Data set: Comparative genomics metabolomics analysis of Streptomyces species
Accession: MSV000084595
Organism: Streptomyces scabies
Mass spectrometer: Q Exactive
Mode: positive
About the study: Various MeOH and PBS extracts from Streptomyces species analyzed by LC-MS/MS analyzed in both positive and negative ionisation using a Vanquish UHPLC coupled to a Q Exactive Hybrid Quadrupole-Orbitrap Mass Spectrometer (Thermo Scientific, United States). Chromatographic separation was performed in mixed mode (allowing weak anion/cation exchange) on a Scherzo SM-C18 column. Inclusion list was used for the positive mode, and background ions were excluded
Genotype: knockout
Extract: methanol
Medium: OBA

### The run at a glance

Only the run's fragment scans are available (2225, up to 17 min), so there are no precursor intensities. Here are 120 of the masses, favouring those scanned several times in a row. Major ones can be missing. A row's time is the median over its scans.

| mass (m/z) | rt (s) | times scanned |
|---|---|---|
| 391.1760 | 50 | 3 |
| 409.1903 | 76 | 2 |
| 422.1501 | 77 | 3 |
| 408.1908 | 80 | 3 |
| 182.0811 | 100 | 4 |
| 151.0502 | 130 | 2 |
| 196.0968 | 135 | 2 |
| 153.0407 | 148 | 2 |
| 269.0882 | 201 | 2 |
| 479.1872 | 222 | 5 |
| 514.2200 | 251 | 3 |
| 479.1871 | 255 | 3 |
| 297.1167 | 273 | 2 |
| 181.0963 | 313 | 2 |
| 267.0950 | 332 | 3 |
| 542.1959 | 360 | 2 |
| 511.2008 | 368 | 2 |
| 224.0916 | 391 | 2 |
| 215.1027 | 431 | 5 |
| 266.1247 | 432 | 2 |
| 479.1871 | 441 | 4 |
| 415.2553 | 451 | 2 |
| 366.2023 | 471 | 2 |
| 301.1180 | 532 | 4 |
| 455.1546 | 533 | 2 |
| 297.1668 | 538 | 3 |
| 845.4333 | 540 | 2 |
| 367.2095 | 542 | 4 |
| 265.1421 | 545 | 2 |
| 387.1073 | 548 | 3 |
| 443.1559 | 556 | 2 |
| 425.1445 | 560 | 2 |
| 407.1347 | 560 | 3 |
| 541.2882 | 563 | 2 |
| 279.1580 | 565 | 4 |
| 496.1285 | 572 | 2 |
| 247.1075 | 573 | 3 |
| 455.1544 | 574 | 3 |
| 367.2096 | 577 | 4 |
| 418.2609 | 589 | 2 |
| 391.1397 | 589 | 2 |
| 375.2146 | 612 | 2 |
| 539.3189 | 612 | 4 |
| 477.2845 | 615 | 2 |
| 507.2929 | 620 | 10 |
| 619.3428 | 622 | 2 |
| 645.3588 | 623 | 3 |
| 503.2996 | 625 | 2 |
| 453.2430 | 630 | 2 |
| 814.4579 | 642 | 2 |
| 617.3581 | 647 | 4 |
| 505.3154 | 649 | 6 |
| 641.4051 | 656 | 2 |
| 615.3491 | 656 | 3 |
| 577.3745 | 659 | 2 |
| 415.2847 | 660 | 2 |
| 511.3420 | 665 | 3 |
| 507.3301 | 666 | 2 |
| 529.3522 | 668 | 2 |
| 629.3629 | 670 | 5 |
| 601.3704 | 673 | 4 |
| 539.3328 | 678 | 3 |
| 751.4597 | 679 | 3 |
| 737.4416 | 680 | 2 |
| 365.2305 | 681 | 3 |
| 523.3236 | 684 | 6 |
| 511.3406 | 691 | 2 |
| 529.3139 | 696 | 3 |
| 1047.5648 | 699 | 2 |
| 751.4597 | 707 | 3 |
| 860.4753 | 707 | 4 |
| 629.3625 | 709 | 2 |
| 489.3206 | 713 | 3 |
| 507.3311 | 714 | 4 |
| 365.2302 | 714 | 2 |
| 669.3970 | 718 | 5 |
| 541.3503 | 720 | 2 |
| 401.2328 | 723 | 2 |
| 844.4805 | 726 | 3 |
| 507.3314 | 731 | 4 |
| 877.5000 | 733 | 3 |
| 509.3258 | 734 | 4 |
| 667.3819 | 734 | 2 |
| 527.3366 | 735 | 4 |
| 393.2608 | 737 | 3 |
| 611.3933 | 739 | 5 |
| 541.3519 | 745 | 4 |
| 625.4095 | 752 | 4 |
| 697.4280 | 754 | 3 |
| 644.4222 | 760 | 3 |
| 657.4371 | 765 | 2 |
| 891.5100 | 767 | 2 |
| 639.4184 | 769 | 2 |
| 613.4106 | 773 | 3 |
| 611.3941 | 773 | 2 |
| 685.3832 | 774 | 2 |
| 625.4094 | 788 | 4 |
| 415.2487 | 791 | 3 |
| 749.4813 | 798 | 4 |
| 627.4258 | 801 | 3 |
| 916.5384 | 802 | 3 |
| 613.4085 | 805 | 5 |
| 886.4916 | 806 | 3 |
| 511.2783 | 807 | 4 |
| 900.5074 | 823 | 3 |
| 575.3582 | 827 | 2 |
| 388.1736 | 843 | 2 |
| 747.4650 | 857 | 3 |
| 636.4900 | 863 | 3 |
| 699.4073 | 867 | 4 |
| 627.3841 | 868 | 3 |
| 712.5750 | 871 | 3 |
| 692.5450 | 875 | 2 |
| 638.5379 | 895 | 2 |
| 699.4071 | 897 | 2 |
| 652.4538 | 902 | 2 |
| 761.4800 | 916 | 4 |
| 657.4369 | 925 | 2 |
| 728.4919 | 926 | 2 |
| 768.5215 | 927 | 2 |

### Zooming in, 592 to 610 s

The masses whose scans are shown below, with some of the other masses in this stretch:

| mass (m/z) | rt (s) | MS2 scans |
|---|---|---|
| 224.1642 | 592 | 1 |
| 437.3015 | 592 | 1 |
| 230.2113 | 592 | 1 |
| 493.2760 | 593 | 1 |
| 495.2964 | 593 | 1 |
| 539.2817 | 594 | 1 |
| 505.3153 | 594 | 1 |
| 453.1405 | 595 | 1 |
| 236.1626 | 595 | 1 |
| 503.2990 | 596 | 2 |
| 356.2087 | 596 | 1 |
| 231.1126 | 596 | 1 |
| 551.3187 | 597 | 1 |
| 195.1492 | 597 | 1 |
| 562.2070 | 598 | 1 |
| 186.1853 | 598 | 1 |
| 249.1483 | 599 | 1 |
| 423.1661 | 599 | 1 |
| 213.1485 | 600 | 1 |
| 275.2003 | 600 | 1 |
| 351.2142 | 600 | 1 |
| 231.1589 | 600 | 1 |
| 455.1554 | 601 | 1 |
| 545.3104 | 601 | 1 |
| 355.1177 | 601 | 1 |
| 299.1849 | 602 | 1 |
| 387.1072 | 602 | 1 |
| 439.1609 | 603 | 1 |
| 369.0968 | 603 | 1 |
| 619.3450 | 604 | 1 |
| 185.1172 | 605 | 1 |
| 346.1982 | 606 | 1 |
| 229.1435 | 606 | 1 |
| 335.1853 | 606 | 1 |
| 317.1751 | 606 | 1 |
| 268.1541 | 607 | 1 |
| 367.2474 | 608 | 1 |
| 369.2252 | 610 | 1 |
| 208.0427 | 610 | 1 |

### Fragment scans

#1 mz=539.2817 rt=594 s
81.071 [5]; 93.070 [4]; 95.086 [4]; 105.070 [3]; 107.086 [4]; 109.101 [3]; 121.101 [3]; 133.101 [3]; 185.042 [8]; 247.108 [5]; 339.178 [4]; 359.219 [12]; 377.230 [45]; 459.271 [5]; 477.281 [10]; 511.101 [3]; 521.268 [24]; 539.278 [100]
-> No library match. No formula scored well. Mass differences fit C6H10O5 to 377.230, C6H12O6 to 359.219. By mass alone: 133.101 C10H13+, 121.101 C9H13+, 109.101 C8H13+, 107.086 C8H11+, 105.070 C8H9+, 93.070 C7H9+.

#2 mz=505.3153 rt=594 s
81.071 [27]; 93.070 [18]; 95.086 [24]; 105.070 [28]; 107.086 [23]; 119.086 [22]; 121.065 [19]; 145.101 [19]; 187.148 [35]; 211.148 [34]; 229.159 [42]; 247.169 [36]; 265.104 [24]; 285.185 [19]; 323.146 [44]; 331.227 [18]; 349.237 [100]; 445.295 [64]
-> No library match. No formula scored well. Mass differences fit C2H4O2 to 445.295. By mass alone: 145.101 C11H13+, 121.065 C8H9O+, 119.086 C9H11+, 107.086 C8H11+, 105.070 C8H9+, 95.086 C7H11+, 93.070 C7H9+.

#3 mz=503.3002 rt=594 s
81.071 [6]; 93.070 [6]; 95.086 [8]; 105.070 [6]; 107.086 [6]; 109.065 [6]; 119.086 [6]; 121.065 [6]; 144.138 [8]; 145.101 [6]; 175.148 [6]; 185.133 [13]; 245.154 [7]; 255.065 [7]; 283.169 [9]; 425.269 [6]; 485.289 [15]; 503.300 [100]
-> Best ion formula, uncertain: C29H43O7+.
Assigned peaks: 81.071 C6H9+; 93.070 C7H9+; 95.086 C7H11+; 105.070 C8H9+; 107.086 C8H11+; 109.065 C7H9O+; 119.086 C9H11+; 121.065 C8H9O+; 145.101 C11H13+; 175.148 C13H19+; 185.133 C14H17+; 245.154 C16H21O2+; 255.065 C15H11O4+; 283.169 C19H23O2+; 425.269 C27H37O4+ (loss of C2H6O3); 485.289 C29H41O6+ (loss of H2O); 503.300 C29H43O7+ precursor

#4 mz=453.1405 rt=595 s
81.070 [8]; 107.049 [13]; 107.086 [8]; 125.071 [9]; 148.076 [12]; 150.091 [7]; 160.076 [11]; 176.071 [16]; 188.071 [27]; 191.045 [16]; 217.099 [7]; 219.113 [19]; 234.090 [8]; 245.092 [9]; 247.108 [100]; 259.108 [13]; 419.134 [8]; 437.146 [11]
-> C22H21N4O7+; most likely C22H20N4O7 as [M+H]+. No structure assigned.
Assigned peaks: 81.070 C6H9+; 107.049 C7H7O+; 107.086 C8H11+; 125.071 C6H9N2O+; 148.076 C9H10NO+; 150.091 C9H12NO+; 160.076 C10H10NO+; 176.071 C10H10NO2+; 188.071 C11H10NO2+; 191.045 C9H7N2O3+; 219.113 C12H15N2O2+; 245.092 C13H13N2O3+; 247.108 C13H15N2O3+; 259.108 C14H15N2O3+ (loss of C8H6N2O4)

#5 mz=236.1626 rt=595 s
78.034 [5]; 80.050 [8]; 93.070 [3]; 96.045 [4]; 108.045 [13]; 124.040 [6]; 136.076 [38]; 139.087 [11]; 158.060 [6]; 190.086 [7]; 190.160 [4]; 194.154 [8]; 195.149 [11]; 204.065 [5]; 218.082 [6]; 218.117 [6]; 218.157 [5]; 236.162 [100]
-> Best ion formula, uncertain: C12H23NNaO2+. This ion alone may not settle the call.

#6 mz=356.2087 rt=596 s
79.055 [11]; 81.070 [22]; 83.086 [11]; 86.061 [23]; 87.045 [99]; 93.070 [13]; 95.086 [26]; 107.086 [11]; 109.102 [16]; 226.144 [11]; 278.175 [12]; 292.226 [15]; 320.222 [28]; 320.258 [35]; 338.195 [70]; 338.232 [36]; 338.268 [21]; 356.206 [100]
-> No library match. No formula scored well. By mass alone: 109.102 C8H13+, 107.086 C8H11+, 95.086 C7H11+, 93.070 C7H9+, 87.045 C4H7O2+, 86.061 C4H8NO+, 83.086 C6H11+, 81.070 C6H9+, 79.055 C6H7+.

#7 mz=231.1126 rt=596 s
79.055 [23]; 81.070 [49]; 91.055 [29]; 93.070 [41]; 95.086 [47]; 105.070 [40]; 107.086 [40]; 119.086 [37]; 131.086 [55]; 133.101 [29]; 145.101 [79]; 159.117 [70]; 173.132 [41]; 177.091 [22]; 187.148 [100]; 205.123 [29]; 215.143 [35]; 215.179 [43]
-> C13H15N2O2+; most likely C13H14N2O2 as [M+H]+. No structure assigned. A better scan would help confirm this.
Assigned peaks: 79.055 C6H7+ (loss of C7H8N2O2); 81.070 C6H9+ (loss of C7H6N2O2); 91.055 C7H7+ (loss of C6H8N2O2); 93.070 C7H9+ (loss of C6H6N2O2); 95.086 C7H11+ (loss of C6H4N2O2); 105.070 C8H9+ (loss of C5H6N2O2); 107.086 C8H11+ (loss of C5H4N2O2); 119.086 C9H11+ (loss of C4H4N2O2); 131.086 C10H11+ (loss of C3H4N2O2); 133.101 C10H13+ (loss of C3H2N2O2); 145.101 C11H13+ (loss of C2H2N2O2); 159.117 C12H15+ (loss of CN2O2); 177.091 C11H13O2+ (loss of C2H2N2)
Chance of each structure for C13H14N2O2 [M+H]+: 31% Streptodiketopiperazine B, C=C1NC(=O)C(Cc2ccccc2)N(C)C1=O; 7% 3-benzylidene-1,4-dimethylpiperazine-2,5-dione, CN1CC(=O)N(C)C(=Cc2ccccc2)C1=O; 62% none of these

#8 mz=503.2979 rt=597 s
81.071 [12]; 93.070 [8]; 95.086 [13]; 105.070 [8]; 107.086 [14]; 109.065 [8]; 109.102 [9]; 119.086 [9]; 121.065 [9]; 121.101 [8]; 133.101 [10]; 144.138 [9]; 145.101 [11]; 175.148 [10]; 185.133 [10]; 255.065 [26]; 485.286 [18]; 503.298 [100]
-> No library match. No formula scored well. By mass alone: 145.101 C11H13+, 144.138 C8H18NO+, 133.101 C10H13+, 121.101 C9H13+, 121.065 C8H9O+, 119.086 C9H11+, 109.102 C8H13+, 109.065 C7H9O+, 107.086 C8H11+, 105.070 C8H9+, 95.086 C7H11+, 93.070 C7H9+.

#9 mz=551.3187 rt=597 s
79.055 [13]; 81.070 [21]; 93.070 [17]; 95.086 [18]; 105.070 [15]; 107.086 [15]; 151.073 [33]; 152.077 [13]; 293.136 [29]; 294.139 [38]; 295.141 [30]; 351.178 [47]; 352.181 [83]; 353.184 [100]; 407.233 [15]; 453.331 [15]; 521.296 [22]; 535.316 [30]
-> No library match. No formula scored well. By mass alone: 107.086 C8H11+, 105.070 C8H9+, 95.086 C7H11+, 93.070 C7H9+, 81.070 C6H9+, 79.055 C6H7+.

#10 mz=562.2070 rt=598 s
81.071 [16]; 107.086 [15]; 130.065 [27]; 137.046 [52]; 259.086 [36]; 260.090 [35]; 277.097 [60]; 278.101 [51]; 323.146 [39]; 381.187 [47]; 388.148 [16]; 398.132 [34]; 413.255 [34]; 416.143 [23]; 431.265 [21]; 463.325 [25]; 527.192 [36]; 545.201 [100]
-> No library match. No formula scored well. By mass alone: 137.046 C5H5N4O+, 130.065 C9H8N+, 107.086 C8H11+. Often a marker: 130.065 (indole methylene); isomers are possible.

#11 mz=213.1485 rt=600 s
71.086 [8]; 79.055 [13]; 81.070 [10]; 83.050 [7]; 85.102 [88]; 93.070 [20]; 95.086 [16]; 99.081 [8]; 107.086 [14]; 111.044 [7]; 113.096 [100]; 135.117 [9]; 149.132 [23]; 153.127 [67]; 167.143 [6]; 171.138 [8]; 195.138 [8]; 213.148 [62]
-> Composition C12H21O3+; not identified further.
Assigned peaks: 71.086 C5H11+ (loss of C7H10O3); 79.055 C6H7+ (loss of C6H14O3); 81.070 C6H9+ (loss of C6H12O3); 83.050 C5H7O+ (loss of C7H14O2); 85.102 C6H13+ (loss of C6H8O3); 93.070 C7H9+ (loss of C5H12O3); 95.086 C7H11+ (loss of C5H10O3); 99.081 C6H11O+ (loss of C6H10O2); 107.086 C8H11+ (loss of C4H10O3); 111.044 C6H7O2+ (loss of C6H14O); 113.096 C7H13O+ (loss of C5H8O2); 135.117 C10H15+ (loss of C2H6O3); 149.132 C11H17+ (loss of CH2O2 + H2O); 153.127 C10H17O+ (loss of C2H4O2); 167.143 C11H19O+ (loss of CH2O2); 171.138 C10H19O2+ (loss of C2H2O); 195.138 C12H19O2+ (loss of H2O); 213.148 C12H21O3+ precursor

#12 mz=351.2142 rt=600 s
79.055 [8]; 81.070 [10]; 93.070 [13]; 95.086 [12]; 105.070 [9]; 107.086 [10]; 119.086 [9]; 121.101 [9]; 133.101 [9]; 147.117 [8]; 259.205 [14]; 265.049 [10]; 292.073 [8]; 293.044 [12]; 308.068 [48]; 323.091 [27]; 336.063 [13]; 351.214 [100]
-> Best ion formula, uncertain: C18H32NaO5+. A better scan would help confirm this.

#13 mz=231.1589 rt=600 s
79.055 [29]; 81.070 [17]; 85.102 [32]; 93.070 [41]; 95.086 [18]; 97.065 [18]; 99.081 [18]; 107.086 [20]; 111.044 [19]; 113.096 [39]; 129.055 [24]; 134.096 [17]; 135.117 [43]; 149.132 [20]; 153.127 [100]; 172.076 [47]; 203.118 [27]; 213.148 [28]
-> C12H23O4+; most likely C12H22O4 as [M+H]+. No structure assigned.
Assigned peaks: 79.055 C6H7+; 81.070 C6H9+ (loss of C6H14O4); 85.102 C6H13+ (loss of C6H10O4); 93.070 C7H9+; 95.086 C7H11+ (loss of C5H12O4); 97.065 C6H9O+ (loss of C6H14O3); 99.081 C6H11O+ (loss of C6H12O3); 107.086 C8H11+; 111.044 C6H7O2+; 113.096 C7H13O+ (loss of C5H10O3); 129.055 C6H9O3+ (loss of C6H14O); 135.117 C10H15+; 149.132 C11H17+; 153.127 C10H17O+ (loss of C2H6O3)

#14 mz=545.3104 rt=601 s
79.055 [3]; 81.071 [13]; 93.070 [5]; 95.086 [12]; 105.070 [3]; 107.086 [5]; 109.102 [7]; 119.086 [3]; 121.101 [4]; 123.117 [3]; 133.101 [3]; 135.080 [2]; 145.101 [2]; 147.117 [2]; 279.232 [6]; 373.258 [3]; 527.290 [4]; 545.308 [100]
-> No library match. No formula scored well. By mass alone: 147.117 C11H15+, 145.101 C11H13+, 135.080 C9H11O+, 133.101 C10H13+, 123.117 C9H15+, 121.101 C9H13+, 119.086 C9H11+, 109.102 C8H13+, 107.086 C8H11+, 105.070 C8H9+, 95.086 C7H11+, 93.070 C7H9+.

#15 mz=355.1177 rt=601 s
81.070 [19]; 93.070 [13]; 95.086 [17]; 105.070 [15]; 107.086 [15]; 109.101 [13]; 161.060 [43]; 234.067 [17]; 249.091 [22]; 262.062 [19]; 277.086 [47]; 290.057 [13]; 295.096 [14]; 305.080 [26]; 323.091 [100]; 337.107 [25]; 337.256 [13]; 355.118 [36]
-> Composition C20H19O6+; not identified further.
Assigned peaks: 81.070 C6H9+; 93.070 C7H9+; 95.086 C7H11+; 105.070 C8H9+; 107.086 C8H11+; 109.101 C8H13+; 161.060 C10H9O2+ (loss of C10H10O4); 234.067 C16H10O2+•; 249.091 C17H13O2+ (loss of C3H6O4); 262.062 C17H10O3+•; 277.086 C18H13O3+ (loss of C2H6O3); 290.057 C18H10O4+•; 295.096 C18H15O4+ (loss of C2H4O2); 305.080 C19H13O4+; 323.091 C19H15O5+ (loss of CH4O); 337.107 C20H17O5+ (loss of H2O); 355.118 C20H19O6+ precursor

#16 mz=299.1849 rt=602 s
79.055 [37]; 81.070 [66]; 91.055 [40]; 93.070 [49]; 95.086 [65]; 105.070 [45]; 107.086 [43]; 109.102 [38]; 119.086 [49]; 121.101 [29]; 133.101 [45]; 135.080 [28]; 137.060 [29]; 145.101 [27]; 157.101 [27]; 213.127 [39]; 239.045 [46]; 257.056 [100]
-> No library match. No formula scored well. By mass alone: 145.101 C11H13+, 135.080 C9H11O+, 133.101 C10H13+, 121.101 C9H13+, 119.086 C9H11+, 109.102 C8H13+, 107.086 C8H11+, 105.070 C8H9+, 95.086 C7H11+, 93.070 C7H9+, 91.055 C7H7+, 81.070 C6H9+. Often a marker: 91.055 (benzyl or tropylium); isomers are possible.

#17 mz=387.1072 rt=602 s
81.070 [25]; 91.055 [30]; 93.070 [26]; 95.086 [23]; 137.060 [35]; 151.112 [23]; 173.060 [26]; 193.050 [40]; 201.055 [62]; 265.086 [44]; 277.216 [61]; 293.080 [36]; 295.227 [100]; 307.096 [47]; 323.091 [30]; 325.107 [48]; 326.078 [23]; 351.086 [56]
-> Best ion formula, uncertain: C20H19O8+.
Assigned peaks: 81.070 C6H9+; 91.055 C7H7+; 93.070 C7H9+; 95.086 C7H11+; 137.060 C8H9O2+; 173.060 C11H9O2+; 193.050 C10H9O4+ (loss of C10H10O4); 201.055 C12H9O3+ (loss of C8H10O5); 265.086 C17H13O3+ (loss of C3H6O5); 293.080 C18H13O4+ (loss of C2H6O4); 307.096 C19H15O4+ (loss of CH4O4); 323.091 C19H15O5+ (loss of CH2O2 + H2O); 325.107 C19H17O5+ (loss of CH2O3); 326.078 C18H14O6+•; 351.086 C20H15O6+ (loss of 2 H2O)
Chance of each structure for C20H18O8 [M+H]+: 32% DCA-CC, COc1cc(C2Oc3c(OC)cc(C=CC(=O)O)cc3C2C(=O)O)ccc1O; 68% none of these

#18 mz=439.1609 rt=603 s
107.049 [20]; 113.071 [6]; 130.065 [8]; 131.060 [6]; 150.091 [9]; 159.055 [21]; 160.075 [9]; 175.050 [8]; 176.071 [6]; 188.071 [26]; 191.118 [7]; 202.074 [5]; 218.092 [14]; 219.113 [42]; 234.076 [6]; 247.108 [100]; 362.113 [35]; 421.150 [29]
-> Tentatively O-thaxtomin A, CN1C(=O)C(O)(Cc2ccccc2O)N(C)C(=O)C1Cc1c[nH]c2cccc([N+](=O)[O-])c12 or a related isomer (C22H22N4O6, [M+H]+). Likely class: Carboxylic acids and derivatives.
Assigned peaks: 107.049 C7H7O+; 113.071 C5H9N2O+; 130.065 C9H8N+; 131.060 C8H7N2+; 150.091 C9H12NO+; 159.055 C9H7N2O+; 160.075 C10H10NO+; 175.050 C9H7N2O2+; 176.071 C10H10NO2+; 188.071 C11H10NO2+; 191.118 C11H15N2O+; 218.092 C11H12N3O2+; 219.113 C12H15N2O2+; 234.076 C12H12NO4+; 247.108 C13H15N2O3+ (loss of C9H8N2O3); 362.113 C20H16N3O4+ (loss of C2H7NO2); 421.150 C22H21N4O5+ (loss of H2O)

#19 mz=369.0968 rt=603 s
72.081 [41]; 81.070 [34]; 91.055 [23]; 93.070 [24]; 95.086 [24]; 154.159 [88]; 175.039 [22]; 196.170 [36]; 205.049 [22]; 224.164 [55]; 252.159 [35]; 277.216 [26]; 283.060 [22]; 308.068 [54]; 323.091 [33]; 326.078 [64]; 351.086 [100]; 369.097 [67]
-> C20H17O7+; most likely C20H16O7 as [M+H]+. No structure assigned.
Assigned peaks: 81.070 C6H9+; 91.055 C7H7+; 93.070 C7H9+; 175.039 C10H7O3+ (loss of C10H10O4); 205.049 C11H9O4+ (loss of C9H8O3); 283.060 C16H11O5+ (loss of C4H6O2); 308.068 C18H12O5+•; 323.091 C19H15O5+ (loss of CH2O2); 326.078 C18H14O6+•; 351.086 C20H15O6+ (loss of H2O); 369.097 C20H17O7+ precursor

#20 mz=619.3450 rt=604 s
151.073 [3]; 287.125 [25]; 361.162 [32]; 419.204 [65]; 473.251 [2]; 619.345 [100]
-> C32H52NaO10+; most likely C32H52O10 as [M+Na]+. No structure assigned.
Assigned peaks: 151.073 C7H12NaO2+; 287.125 C15H20NaO4+; 361.162 C18H26NaO6+; 419.204 C21H32NaO7+; 619.345 C32H52NaO10+ precursor

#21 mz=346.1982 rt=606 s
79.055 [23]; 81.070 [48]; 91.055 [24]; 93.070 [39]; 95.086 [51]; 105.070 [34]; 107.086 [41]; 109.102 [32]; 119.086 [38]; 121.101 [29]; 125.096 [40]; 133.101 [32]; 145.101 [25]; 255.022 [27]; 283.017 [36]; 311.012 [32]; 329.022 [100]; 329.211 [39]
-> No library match. No formula scored well. By mass alone: 145.101 C11H13+, 133.101 C10H13+, 125.096 C8H13O+, 121.101 C9H13+, 119.086 C9H11+, 109.102 C8H13+, 107.086 C8H11+, 105.070 C8H9+, 95.086 C7H11+, 93.070 C7H9+, 91.055 C7H7+, 81.070 C6H9+, 79.055 C6H7+. Often a marker: 91.055 (benzyl or tropylium); isomers are possible.

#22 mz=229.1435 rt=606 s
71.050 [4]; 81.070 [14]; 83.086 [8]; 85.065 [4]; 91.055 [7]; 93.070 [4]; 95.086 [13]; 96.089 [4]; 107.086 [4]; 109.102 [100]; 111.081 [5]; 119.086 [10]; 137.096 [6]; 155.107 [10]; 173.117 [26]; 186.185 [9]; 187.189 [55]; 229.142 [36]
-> C12H21O4+; most likely C12H20O4 as [M+H]+. No structure assigned.
Assigned peaks: 81.070 C6H9+ (loss of C6H12O4); 83.086 C6H11+ (loss of C6H10O4); 85.065 C5H9O+ (loss of C7H12O3); 91.055 C7H7+; 93.070 C7H9+ (loss of C5H12O4); 95.086 C7H11+ (loss of C5H10O4); 109.102 C8H13+ (loss of C4H8O4); 111.081 C7H11O+ (loss of C5H10O3); 119.086 C9H11+; 137.096 C9H13O+ (loss of C3H8O3); 155.107 C9H15O2+ (loss of C3H6O2); 173.117 C9H17O3+ (loss of C3H4O); 229.142 C12H21O4+ precursor

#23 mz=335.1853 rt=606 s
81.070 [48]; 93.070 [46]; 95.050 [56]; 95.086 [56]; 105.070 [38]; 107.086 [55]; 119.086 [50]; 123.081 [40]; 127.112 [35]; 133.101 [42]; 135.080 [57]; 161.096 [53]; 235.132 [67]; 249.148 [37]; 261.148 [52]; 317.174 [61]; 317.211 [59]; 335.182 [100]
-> C19H27O5+; most likely C19H26O5 as [M+H]+. No structure assigned.
Assigned peaks: 81.070 C6H9+; 93.070 C7H9+; 95.050 C6H7O+; 95.086 C7H11+; 105.070 C8H9+; 107.086 C8H11+; 119.086 C9H11+; 123.081 C8H11O+; 127.112 C8H15O+; 133.101 C10H13+; 135.080 C9H11O+; 161.096 C11H13O+ (loss of C8H14O4); 235.132 C14H19O3+ (loss of C5H8O2); 249.148 C15H21O3+ (loss of C4H6O2); 261.148 C16H21O3+ (loss of C3H6O2); 335.182 C19H27O5+ precursor

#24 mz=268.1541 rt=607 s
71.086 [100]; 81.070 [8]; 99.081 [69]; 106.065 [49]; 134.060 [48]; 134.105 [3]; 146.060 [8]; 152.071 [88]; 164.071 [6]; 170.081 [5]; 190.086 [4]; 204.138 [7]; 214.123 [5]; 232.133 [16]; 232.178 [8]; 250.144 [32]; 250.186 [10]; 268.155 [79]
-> C14H22NO4+; most likely C14H21NO4 as [M+H]+. No structure assigned.
Assigned peaks: 71.086 C5H11+ (loss of C9H11NO4); 81.070 C6H9+ (loss of C8H13NO4); 99.081 C6H11O+ (loss of C8H11NO3); 106.065 C7H8N+ (loss of C7H14O4); 134.060 C8H8NO+ (loss of C6H14O3); 146.060 C9H8NO+; 152.071 C8H10NO2+ (loss of C6H12O2); 164.071 C9H10NO2+ (loss of C5H12O2); 170.081 C8H12NO3+ (loss of C6H10O); 204.138 C13H18NO+ (loss of CH2O2 + H2O); 214.123 C14H16NO+ (loss of 3 H2O); 232.133 C14H18NO2+ (loss of 2 H2O); 250.144 C14H20NO3+ (loss of H2O); 268.155 C14H22NO4+ precursor

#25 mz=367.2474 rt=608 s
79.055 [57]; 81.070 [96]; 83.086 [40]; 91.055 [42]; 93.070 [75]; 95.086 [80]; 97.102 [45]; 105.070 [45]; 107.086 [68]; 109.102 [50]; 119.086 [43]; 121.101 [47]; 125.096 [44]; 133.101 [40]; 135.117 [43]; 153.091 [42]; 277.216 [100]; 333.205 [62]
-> Composition C21H35O5+; not identified further.
Assigned peaks: 79.055 C6H7+; 81.070 C6H9+; 83.086 C6H11+; 91.055 C7H7+; 93.070 C7H9+; 95.086 C7H11+; 97.102 C7H13+; 105.070 C8H9+; 107.086 C8H11+; 109.102 C8H13+; 119.086 C9H11+; 121.101 C9H13+; 125.096 C8H13O+; 133.101 C10H13+; 135.117 C10H15+; 153.091 C9H13O2+; 277.216 C18H29O2+ (loss of C3H6O3)

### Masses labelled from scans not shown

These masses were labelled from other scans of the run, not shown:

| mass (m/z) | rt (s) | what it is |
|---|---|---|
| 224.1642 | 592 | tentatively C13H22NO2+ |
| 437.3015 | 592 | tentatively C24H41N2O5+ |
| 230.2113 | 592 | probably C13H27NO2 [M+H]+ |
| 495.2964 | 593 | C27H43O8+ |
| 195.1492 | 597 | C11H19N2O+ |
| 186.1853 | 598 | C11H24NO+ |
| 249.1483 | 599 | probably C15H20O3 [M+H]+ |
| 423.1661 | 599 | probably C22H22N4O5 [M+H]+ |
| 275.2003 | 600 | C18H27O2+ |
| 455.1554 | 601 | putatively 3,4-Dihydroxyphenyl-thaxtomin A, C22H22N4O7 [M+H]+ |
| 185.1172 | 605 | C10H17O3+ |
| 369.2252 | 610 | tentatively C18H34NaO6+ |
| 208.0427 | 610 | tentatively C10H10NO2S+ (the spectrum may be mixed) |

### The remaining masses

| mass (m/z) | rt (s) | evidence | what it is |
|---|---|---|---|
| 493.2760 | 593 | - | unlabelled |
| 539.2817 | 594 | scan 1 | unlabelled |
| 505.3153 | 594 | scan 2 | unlabelled |
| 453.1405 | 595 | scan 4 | probably C22H20N4O7 [M+H]+ |
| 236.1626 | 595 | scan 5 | tentatively C12H23NNaO2+ |
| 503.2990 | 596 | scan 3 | tentatively C29H43O7+ |
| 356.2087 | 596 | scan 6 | unlabelled |
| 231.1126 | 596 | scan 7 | probably C13H14N2O2 [M+H]+ |
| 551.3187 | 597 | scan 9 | unlabelled |
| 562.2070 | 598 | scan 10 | unlabelled |
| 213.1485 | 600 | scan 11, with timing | probably [M+H-H2O]+ of the molecule that gives 231.1589 (C12H22O4) |
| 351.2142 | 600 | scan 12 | tentatively C18H32NaO5+ |
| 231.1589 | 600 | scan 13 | probably C12H22O4 [M+H]+ |
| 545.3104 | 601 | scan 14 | unlabelled |
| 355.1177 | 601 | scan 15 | C20H19O6+ |
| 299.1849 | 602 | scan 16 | unlabelled |
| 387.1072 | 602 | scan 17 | tentatively C20H19O8+ |
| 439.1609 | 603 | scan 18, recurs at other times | tentatively O-thaxtomin A or an isomer, C22H22N4O6 [M+H]+ (perhaps background, or a peak's tail) |
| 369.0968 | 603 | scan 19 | probably C20H16O7 [M+H]+ |
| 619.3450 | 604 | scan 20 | probably C32H52O10 [M+Na]+ |
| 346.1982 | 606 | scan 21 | unlabelled |
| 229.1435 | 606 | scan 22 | probably C12H20O4 [M+H]+ |
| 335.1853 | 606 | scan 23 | probably C19H26O5 [M+H]+ |
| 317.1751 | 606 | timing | probably [M+H-H2O]+ of the molecule that gives 335.1853 (C19H26O5) |
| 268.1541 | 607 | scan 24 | probably C14H21NO4 [M+H]+ |
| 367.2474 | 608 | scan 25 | C21H35O5+ |

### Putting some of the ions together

- At 600 s, 2 masses probably come from one molecule, C12H22O4: 231.1589 [M+H]+ and 213.1485 [M+H-H2O]+.
- At 606 s, 2 masses probably come from one molecule, C19H26O5: 335.1853 [M+H]+ and 317.1751 [M+H-H2O]+.